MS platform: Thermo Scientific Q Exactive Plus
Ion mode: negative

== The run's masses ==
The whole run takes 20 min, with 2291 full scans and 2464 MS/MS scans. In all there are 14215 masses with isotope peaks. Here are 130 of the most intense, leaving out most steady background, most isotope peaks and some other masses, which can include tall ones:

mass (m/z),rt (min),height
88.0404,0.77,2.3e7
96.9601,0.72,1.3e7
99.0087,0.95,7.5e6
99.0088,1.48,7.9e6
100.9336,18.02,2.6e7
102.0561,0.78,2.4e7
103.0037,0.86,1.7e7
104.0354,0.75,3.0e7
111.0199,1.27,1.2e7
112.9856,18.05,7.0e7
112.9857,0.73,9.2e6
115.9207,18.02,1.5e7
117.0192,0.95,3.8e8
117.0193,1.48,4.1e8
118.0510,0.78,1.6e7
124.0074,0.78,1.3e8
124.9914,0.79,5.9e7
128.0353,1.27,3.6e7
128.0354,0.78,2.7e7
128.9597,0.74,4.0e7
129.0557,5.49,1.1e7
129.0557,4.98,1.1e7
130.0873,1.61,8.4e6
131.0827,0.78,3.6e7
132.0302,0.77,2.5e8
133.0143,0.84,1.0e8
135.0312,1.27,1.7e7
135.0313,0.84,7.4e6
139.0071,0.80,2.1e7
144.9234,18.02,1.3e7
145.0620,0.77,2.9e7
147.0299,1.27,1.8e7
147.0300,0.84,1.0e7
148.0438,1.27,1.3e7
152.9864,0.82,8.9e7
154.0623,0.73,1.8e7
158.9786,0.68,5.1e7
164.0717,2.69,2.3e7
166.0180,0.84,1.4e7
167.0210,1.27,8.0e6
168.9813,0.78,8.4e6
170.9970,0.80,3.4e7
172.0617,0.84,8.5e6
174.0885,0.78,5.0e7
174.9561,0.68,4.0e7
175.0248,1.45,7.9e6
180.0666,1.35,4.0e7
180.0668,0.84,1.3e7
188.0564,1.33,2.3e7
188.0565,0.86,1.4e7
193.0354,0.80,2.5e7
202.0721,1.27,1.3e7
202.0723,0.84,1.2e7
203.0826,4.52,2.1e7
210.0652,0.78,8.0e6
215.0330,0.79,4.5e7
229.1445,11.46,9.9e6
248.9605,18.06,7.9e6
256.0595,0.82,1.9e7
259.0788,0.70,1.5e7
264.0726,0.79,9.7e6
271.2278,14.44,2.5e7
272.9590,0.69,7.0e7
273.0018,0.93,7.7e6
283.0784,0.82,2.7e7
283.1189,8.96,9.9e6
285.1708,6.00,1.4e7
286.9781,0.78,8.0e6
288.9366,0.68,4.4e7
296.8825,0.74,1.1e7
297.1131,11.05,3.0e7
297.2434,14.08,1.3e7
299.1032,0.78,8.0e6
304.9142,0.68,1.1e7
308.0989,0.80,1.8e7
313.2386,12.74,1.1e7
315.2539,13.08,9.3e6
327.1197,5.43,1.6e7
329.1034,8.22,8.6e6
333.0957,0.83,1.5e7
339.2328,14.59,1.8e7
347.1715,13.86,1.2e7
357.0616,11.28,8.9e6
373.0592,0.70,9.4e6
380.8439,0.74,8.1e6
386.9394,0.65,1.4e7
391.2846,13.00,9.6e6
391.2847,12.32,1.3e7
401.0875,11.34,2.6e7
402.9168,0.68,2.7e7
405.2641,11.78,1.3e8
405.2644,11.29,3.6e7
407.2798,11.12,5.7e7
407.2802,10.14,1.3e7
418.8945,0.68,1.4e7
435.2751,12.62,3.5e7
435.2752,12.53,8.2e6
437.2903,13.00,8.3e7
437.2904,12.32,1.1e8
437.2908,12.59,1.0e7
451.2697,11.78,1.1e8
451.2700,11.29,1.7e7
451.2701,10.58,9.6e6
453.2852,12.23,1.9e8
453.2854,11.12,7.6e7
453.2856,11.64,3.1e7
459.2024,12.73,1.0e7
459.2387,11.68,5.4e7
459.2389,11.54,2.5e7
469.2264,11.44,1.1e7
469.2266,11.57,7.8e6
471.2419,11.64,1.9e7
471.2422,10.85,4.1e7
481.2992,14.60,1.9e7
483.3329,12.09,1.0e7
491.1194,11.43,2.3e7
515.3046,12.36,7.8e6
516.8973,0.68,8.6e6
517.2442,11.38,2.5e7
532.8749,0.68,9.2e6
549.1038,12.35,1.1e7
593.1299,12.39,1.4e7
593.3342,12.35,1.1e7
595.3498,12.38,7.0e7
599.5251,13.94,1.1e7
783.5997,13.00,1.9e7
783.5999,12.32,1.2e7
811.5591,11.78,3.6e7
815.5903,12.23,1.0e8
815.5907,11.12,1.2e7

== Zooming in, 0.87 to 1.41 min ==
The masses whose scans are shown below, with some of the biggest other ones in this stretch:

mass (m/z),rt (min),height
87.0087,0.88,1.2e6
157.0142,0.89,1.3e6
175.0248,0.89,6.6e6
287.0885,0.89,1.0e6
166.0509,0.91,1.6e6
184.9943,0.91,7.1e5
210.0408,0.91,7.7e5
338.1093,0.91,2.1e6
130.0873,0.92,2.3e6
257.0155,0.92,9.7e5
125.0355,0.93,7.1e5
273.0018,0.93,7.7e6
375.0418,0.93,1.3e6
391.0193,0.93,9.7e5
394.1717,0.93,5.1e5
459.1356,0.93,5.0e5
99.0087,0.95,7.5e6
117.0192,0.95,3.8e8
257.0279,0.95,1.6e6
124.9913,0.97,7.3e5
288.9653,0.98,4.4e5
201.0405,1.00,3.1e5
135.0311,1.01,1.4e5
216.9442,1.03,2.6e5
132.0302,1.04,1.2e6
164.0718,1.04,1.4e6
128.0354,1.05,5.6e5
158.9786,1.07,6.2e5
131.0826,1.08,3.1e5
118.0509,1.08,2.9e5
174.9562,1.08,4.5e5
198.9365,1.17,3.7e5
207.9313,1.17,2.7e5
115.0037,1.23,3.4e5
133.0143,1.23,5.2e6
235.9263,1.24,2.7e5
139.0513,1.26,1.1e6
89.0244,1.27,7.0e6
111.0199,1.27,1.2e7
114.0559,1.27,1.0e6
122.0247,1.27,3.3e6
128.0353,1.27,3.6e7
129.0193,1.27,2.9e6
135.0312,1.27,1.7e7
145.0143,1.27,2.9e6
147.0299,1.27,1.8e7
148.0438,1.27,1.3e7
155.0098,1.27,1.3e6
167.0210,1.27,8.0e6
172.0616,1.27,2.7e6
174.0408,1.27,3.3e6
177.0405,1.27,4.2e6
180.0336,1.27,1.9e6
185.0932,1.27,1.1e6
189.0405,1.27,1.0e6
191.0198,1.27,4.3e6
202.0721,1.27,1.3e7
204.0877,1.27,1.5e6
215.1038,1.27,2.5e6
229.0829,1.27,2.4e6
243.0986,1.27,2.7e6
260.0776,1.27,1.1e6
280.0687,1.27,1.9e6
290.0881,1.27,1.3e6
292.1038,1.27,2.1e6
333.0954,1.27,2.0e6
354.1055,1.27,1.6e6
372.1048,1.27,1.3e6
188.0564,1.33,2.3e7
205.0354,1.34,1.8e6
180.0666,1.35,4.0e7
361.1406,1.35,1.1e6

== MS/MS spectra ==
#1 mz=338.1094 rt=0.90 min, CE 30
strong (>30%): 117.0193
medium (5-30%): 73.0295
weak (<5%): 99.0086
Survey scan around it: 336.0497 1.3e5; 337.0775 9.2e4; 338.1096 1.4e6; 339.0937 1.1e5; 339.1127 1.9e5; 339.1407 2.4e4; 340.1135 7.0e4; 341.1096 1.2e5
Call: Ion formula probably C12H20NO10-. Confidence 0.58.
Peaks: 117.0193 C4H5O4- | 73.0295 C3H5O2-

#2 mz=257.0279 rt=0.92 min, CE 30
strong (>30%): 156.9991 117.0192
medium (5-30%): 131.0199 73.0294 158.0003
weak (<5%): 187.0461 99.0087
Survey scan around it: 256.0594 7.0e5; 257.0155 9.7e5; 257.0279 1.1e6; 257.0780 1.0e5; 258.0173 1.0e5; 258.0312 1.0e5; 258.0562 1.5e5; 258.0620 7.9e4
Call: Ion C8H10NaO8-, likely [M+Na-2H]- of C8H12O8; structure open. Another ion of the same compound would help confirm this. Confidence 0.93.
Peaks: 117.0192 C4H5O4- | 73.0294 C3H5O2-

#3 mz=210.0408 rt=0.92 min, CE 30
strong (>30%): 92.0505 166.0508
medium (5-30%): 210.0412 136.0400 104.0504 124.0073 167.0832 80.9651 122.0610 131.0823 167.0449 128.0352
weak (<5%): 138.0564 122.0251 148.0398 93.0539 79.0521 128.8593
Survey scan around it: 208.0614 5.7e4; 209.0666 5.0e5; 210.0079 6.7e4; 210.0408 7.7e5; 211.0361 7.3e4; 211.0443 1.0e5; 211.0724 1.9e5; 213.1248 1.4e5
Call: Ion C9H8NO5-, likely [M-H]- of C9H9NO5; structure open. Confidence 0.89.
Peaks: 210.0412 C9H8NO5- precursor | 166.0508 C8H8NO3- | 138.0564 C7H8NO2- | 136.0400 C7H6NO2- | 128.0352 C5H6NO3- | 122.0610 C7H8NO- | 122.0251 C6H4NO2- | 104.0504 C7H6N- | 92.0505 C6H6N-
Structure candidates for C9H9NO5 [M-H]-, most likely first: 4-(2-hydroxyethyl)pyridine-2,6-dicarboxylic acid, O=C(O)c1cc(CCO)cc(C(=O)O)n1: 0.06 | O=C(O)C(=O)C=CC1=CNC(C(=O)O)C1: 0.04 | other: 0.90

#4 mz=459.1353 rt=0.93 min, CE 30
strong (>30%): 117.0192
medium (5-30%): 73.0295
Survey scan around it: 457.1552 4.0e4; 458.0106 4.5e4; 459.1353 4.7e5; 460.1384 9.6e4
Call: Ion formula probably C16H27O15-. Confidence 0.76.
Peaks: 117.0192 C4H5O4- | 73.0295 C3H5O2-

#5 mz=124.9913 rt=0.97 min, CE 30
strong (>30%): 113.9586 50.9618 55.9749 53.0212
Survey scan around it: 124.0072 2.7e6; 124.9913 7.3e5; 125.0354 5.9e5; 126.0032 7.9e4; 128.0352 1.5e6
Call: Reads as inorganic or metal-containing ion. Confidence 0.65.

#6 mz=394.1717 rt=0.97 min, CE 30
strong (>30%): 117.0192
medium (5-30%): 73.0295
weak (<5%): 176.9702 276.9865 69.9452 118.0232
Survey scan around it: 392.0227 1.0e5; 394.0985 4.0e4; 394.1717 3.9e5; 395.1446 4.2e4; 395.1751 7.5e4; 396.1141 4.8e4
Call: Formula candidates: C16H28NO10- 0.87. Under C16H28NO10-: fragment formulas: 117.0192 C4H5O4-, 73.0295 C3H5O2-. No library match.

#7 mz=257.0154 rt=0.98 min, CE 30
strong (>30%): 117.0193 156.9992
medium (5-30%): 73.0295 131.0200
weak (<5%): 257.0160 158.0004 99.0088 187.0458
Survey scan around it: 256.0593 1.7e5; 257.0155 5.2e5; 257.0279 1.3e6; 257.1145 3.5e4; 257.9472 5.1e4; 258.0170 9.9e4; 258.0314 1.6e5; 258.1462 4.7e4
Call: Formula candidates: C7H13O6S2- 0.15. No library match. The spectrum may be mixed.

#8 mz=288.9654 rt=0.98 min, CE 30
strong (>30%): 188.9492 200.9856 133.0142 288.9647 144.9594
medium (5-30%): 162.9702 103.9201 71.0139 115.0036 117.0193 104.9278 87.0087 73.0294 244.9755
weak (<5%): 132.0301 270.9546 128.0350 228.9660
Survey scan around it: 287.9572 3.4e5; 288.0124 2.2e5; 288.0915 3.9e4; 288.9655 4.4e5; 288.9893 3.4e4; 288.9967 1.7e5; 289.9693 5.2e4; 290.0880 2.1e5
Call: Reads as inorganic or metal-containing ion. Confidence 0.80.

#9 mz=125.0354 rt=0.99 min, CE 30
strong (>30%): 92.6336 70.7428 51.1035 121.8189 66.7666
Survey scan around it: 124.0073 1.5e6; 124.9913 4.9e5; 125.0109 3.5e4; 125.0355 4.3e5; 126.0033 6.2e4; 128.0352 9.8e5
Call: Ion formula probably C5H5N2O2-. A better scan would help confirm this. Much of the strong signal is not assigned to this ion. The spectrum may be mixed.

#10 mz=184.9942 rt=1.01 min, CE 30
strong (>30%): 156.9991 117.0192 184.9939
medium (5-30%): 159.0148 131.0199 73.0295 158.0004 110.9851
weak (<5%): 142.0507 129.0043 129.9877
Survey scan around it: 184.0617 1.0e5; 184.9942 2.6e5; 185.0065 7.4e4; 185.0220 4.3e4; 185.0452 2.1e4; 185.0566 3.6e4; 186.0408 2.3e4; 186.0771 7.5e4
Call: Losses from the precursor: CO to 156.9991. Formula: undetermined. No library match.

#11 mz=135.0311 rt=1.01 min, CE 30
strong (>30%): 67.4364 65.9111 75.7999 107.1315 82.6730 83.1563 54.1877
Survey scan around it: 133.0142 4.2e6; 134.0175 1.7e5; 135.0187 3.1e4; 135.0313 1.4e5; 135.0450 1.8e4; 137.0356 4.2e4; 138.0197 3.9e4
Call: Composition C5H3N4O-; not identified further. A better scan would help confirm this. Much of the strong signal is not assigned to this ion.

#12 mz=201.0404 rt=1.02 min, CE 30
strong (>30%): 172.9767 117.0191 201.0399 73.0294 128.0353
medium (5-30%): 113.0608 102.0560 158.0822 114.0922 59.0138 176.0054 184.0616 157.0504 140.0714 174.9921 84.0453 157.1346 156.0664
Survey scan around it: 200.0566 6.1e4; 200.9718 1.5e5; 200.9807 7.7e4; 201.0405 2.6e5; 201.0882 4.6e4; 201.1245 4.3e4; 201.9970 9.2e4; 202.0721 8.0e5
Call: Ion formula probably C8H9O6-. The spectrum may be mixed.

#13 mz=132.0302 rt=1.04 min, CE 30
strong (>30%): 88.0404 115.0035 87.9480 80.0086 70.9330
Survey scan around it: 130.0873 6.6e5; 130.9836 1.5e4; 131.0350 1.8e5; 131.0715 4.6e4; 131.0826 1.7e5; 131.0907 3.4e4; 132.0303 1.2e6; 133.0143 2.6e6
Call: Tentatively Aspartic acid, NC(CC(=O)O)C(=O)O (C4H7NO4, [M-H]-). Much of the strong signal is not assigned to this ion.

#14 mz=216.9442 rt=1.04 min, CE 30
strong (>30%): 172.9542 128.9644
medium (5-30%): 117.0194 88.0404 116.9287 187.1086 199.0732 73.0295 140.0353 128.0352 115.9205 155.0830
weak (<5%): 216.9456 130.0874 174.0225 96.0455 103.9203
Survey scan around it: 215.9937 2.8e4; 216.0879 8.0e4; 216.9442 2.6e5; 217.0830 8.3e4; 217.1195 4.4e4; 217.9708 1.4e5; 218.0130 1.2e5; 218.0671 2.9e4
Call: Reads as inorganic or metal-containing ion. Confidence 0.80.

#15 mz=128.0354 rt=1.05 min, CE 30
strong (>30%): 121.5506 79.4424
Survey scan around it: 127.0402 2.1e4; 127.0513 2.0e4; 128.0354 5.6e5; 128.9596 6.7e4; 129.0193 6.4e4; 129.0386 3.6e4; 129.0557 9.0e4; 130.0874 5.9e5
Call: Composition C5H6NO3-; not identified further. A better scan would help confirm this. Much of the strong signal is not assigned to this ion.

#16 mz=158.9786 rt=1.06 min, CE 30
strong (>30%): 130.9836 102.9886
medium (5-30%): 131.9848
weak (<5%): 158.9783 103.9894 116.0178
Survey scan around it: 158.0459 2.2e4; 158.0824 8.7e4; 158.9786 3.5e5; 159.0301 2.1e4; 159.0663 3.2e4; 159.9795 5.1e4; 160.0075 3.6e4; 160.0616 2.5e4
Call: Probably not a sample metabolite as such: magnesium adduct ion, MgC3H3O6-. Confidence 0.86.

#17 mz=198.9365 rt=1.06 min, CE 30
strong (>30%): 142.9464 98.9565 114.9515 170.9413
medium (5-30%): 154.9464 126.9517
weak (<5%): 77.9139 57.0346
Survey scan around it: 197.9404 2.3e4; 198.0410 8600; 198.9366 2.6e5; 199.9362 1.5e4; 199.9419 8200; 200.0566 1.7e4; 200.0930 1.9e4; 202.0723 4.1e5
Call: Reads as inorganic or metal-containing ion. Confidence 0.80.

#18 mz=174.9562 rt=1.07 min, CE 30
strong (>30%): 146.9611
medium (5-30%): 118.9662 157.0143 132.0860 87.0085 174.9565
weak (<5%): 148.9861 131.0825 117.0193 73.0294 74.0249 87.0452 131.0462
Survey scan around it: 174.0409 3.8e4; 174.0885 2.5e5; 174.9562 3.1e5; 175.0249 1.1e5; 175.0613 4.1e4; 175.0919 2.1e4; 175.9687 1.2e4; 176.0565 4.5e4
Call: Reads as inorganic or metal-containing ion. Confidence 0.80.

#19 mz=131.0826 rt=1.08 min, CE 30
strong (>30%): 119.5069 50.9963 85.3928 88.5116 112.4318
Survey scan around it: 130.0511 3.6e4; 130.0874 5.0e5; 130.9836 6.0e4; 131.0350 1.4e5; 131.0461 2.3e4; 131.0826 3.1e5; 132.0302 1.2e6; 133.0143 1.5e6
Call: Composition C5H11N2O2-; not identified further. A better scan would help confirm this. Much of the strong signal is not assigned to this ion.

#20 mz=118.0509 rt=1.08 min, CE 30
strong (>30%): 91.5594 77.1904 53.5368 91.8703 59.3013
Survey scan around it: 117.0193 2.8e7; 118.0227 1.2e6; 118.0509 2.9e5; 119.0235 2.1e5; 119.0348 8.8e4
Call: Composition C4H8NO3-; not identified further. A better scan would help confirm this. Much of the strong signal is not assigned to this ion. The spectrum may be mixed.

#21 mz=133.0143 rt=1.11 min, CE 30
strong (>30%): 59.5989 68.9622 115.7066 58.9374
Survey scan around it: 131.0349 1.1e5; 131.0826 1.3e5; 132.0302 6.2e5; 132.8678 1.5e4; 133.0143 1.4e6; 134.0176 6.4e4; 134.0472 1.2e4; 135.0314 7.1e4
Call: Composition C4H5O5-; not identified further. A better scan would help confirm this. Much of the strong signal is not assigned to this ion.

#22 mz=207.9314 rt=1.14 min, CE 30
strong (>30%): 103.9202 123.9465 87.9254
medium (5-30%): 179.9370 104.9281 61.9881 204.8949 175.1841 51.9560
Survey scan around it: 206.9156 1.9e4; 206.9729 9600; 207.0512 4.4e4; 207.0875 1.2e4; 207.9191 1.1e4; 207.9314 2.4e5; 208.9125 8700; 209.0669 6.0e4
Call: Reads as inorganic or metal-containing ion. Confidence 0.80.

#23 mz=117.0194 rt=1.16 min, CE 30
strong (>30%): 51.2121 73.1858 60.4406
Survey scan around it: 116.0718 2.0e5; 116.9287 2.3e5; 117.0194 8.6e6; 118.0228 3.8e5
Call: Composition C4H5O4-; not identified further. A better scan would help confirm this. Much of the strong signal is not assigned to this ion.

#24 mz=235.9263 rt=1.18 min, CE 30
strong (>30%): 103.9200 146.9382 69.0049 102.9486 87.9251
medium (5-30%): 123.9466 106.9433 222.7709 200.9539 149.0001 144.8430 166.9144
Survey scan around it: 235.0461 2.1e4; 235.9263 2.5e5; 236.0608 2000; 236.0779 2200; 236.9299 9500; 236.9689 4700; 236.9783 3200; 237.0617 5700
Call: Reads as inorganic or metal-containing ion. Confidence 0.80.

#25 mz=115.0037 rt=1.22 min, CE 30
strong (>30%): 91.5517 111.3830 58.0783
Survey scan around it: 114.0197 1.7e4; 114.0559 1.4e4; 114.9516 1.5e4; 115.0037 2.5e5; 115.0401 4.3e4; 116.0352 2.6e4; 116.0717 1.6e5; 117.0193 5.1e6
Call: Ion formula probably C4H3O4-. A better scan would help confirm this. Much of the strong signal is not assigned to this ion.

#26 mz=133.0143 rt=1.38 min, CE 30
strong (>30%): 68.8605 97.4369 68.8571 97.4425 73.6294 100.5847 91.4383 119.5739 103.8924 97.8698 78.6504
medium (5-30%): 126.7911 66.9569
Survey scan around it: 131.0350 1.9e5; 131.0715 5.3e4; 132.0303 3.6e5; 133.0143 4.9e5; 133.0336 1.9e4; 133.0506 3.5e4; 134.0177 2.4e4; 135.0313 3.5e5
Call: Composition C4H5O5-; not identified further. Much of the strong signal is not assigned to this ion.

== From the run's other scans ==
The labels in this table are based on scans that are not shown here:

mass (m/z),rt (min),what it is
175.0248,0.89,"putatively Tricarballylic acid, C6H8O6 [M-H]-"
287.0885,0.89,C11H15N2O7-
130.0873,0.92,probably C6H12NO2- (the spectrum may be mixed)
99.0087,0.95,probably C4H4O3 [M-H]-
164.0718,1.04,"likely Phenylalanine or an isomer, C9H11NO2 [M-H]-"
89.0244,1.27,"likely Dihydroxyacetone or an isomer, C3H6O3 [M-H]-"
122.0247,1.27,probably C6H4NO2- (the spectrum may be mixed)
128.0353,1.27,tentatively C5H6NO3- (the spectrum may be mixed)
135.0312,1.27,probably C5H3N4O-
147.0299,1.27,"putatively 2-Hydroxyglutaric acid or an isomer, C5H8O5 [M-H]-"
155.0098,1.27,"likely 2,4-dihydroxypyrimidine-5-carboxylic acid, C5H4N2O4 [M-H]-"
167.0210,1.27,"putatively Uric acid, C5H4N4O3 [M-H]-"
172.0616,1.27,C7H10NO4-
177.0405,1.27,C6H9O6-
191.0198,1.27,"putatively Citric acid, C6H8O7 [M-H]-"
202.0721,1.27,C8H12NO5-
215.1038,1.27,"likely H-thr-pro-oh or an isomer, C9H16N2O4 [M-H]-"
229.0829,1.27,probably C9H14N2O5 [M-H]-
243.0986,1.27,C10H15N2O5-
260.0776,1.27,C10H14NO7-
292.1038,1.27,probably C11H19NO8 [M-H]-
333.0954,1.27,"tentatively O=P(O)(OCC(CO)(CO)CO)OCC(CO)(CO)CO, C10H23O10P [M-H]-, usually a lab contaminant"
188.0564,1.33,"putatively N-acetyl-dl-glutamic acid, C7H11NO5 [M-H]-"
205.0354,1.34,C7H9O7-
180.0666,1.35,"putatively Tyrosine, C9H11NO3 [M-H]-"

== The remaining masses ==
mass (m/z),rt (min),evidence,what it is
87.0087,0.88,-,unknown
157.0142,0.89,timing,probably [M-H-H2O]- of the molecule that gives 175.0248 (putatively Tricarballylic acid)
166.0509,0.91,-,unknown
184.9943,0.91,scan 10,unknown
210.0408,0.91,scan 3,probably C9H9NO5 [M-H]-
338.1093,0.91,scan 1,tentatively C12H20NO10-
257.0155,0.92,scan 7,unknown
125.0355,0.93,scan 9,tentatively C5H5N2O2- (the spectrum may be mixed)
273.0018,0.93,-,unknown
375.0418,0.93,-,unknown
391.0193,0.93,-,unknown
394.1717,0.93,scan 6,unknown
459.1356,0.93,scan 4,tentatively C16H27O15-
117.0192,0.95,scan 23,probably C4H5O4- (the spectrum may be mixed)
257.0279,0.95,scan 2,probably C8H12O8 [M+Na-2H]-
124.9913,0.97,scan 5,probably an inorganic or metal-containing ion
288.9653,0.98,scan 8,probably an inorganic or metal-containing ion
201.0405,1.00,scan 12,tentatively C8H9O6- (the spectrum may be mixed)
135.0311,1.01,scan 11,probably C5H3N4O- (the spectrum may be mixed)
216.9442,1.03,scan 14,probably an inorganic or metal-containing ion
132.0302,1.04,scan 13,"tentatively Aspartic acid, C4H7NO4 [M-H]- (the spectrum may be mixed)"
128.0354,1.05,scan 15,probably C5H6NO3- (the spectrum may be mixed)
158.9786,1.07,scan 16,probably a magnesium adduct ion
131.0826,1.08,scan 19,probably C5H11N2O2- (the spectrum may be mixed)
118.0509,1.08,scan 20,probably C4H8NO3- (the spectrum may be mixed)
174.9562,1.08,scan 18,probably an inorganic or metal-containing ion
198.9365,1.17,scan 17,probably an inorganic or metal-containing ion
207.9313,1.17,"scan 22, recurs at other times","probably an inorganic or metal-containing ion (perhaps background, or a peak's tail)"
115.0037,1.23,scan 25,tentatively C4H3O4- (the spectrum may be mixed)
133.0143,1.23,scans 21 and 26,probably C4H5O5- (the spectrum may be mixed)
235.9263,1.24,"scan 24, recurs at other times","probably an inorganic or metal-containing ion (perhaps background, or a peak's tail)"
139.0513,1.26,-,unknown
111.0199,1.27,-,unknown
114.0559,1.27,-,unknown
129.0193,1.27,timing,probably [M-H-H2O]- of the molecule that gives 147.0299 (putatively 2-Hydroxyglutaric acid or an isomer)
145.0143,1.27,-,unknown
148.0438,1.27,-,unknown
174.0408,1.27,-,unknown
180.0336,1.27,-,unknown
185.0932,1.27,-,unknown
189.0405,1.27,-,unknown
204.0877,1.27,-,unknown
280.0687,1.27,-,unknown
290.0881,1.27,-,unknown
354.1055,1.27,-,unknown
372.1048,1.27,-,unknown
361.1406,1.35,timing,probably [2M-H]- of the molecule that gives 180.0666 (putatively Tyrosine)

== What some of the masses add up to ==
- At 0.89 min, 2 masses probably come from one molecule, putatively Tricarballylic acid (C6H8O6): 175.0248 [M-H]- and 157.0142 [M-H-H2O]-.
- At 1.27 min, 2 masses probably come from one molecule, putatively 2-Hydroxyglutaric acid or an isomer (C5H8O5): 147.0299 [M-H]- and 129.0193 [M-H-H2O]-.
- At 1.35 min, 2 masses probably come from one molecule, putatively Tyrosine (C9H11NO3): 180.0666 [M-H]- and 361.1406 [2M-H]-.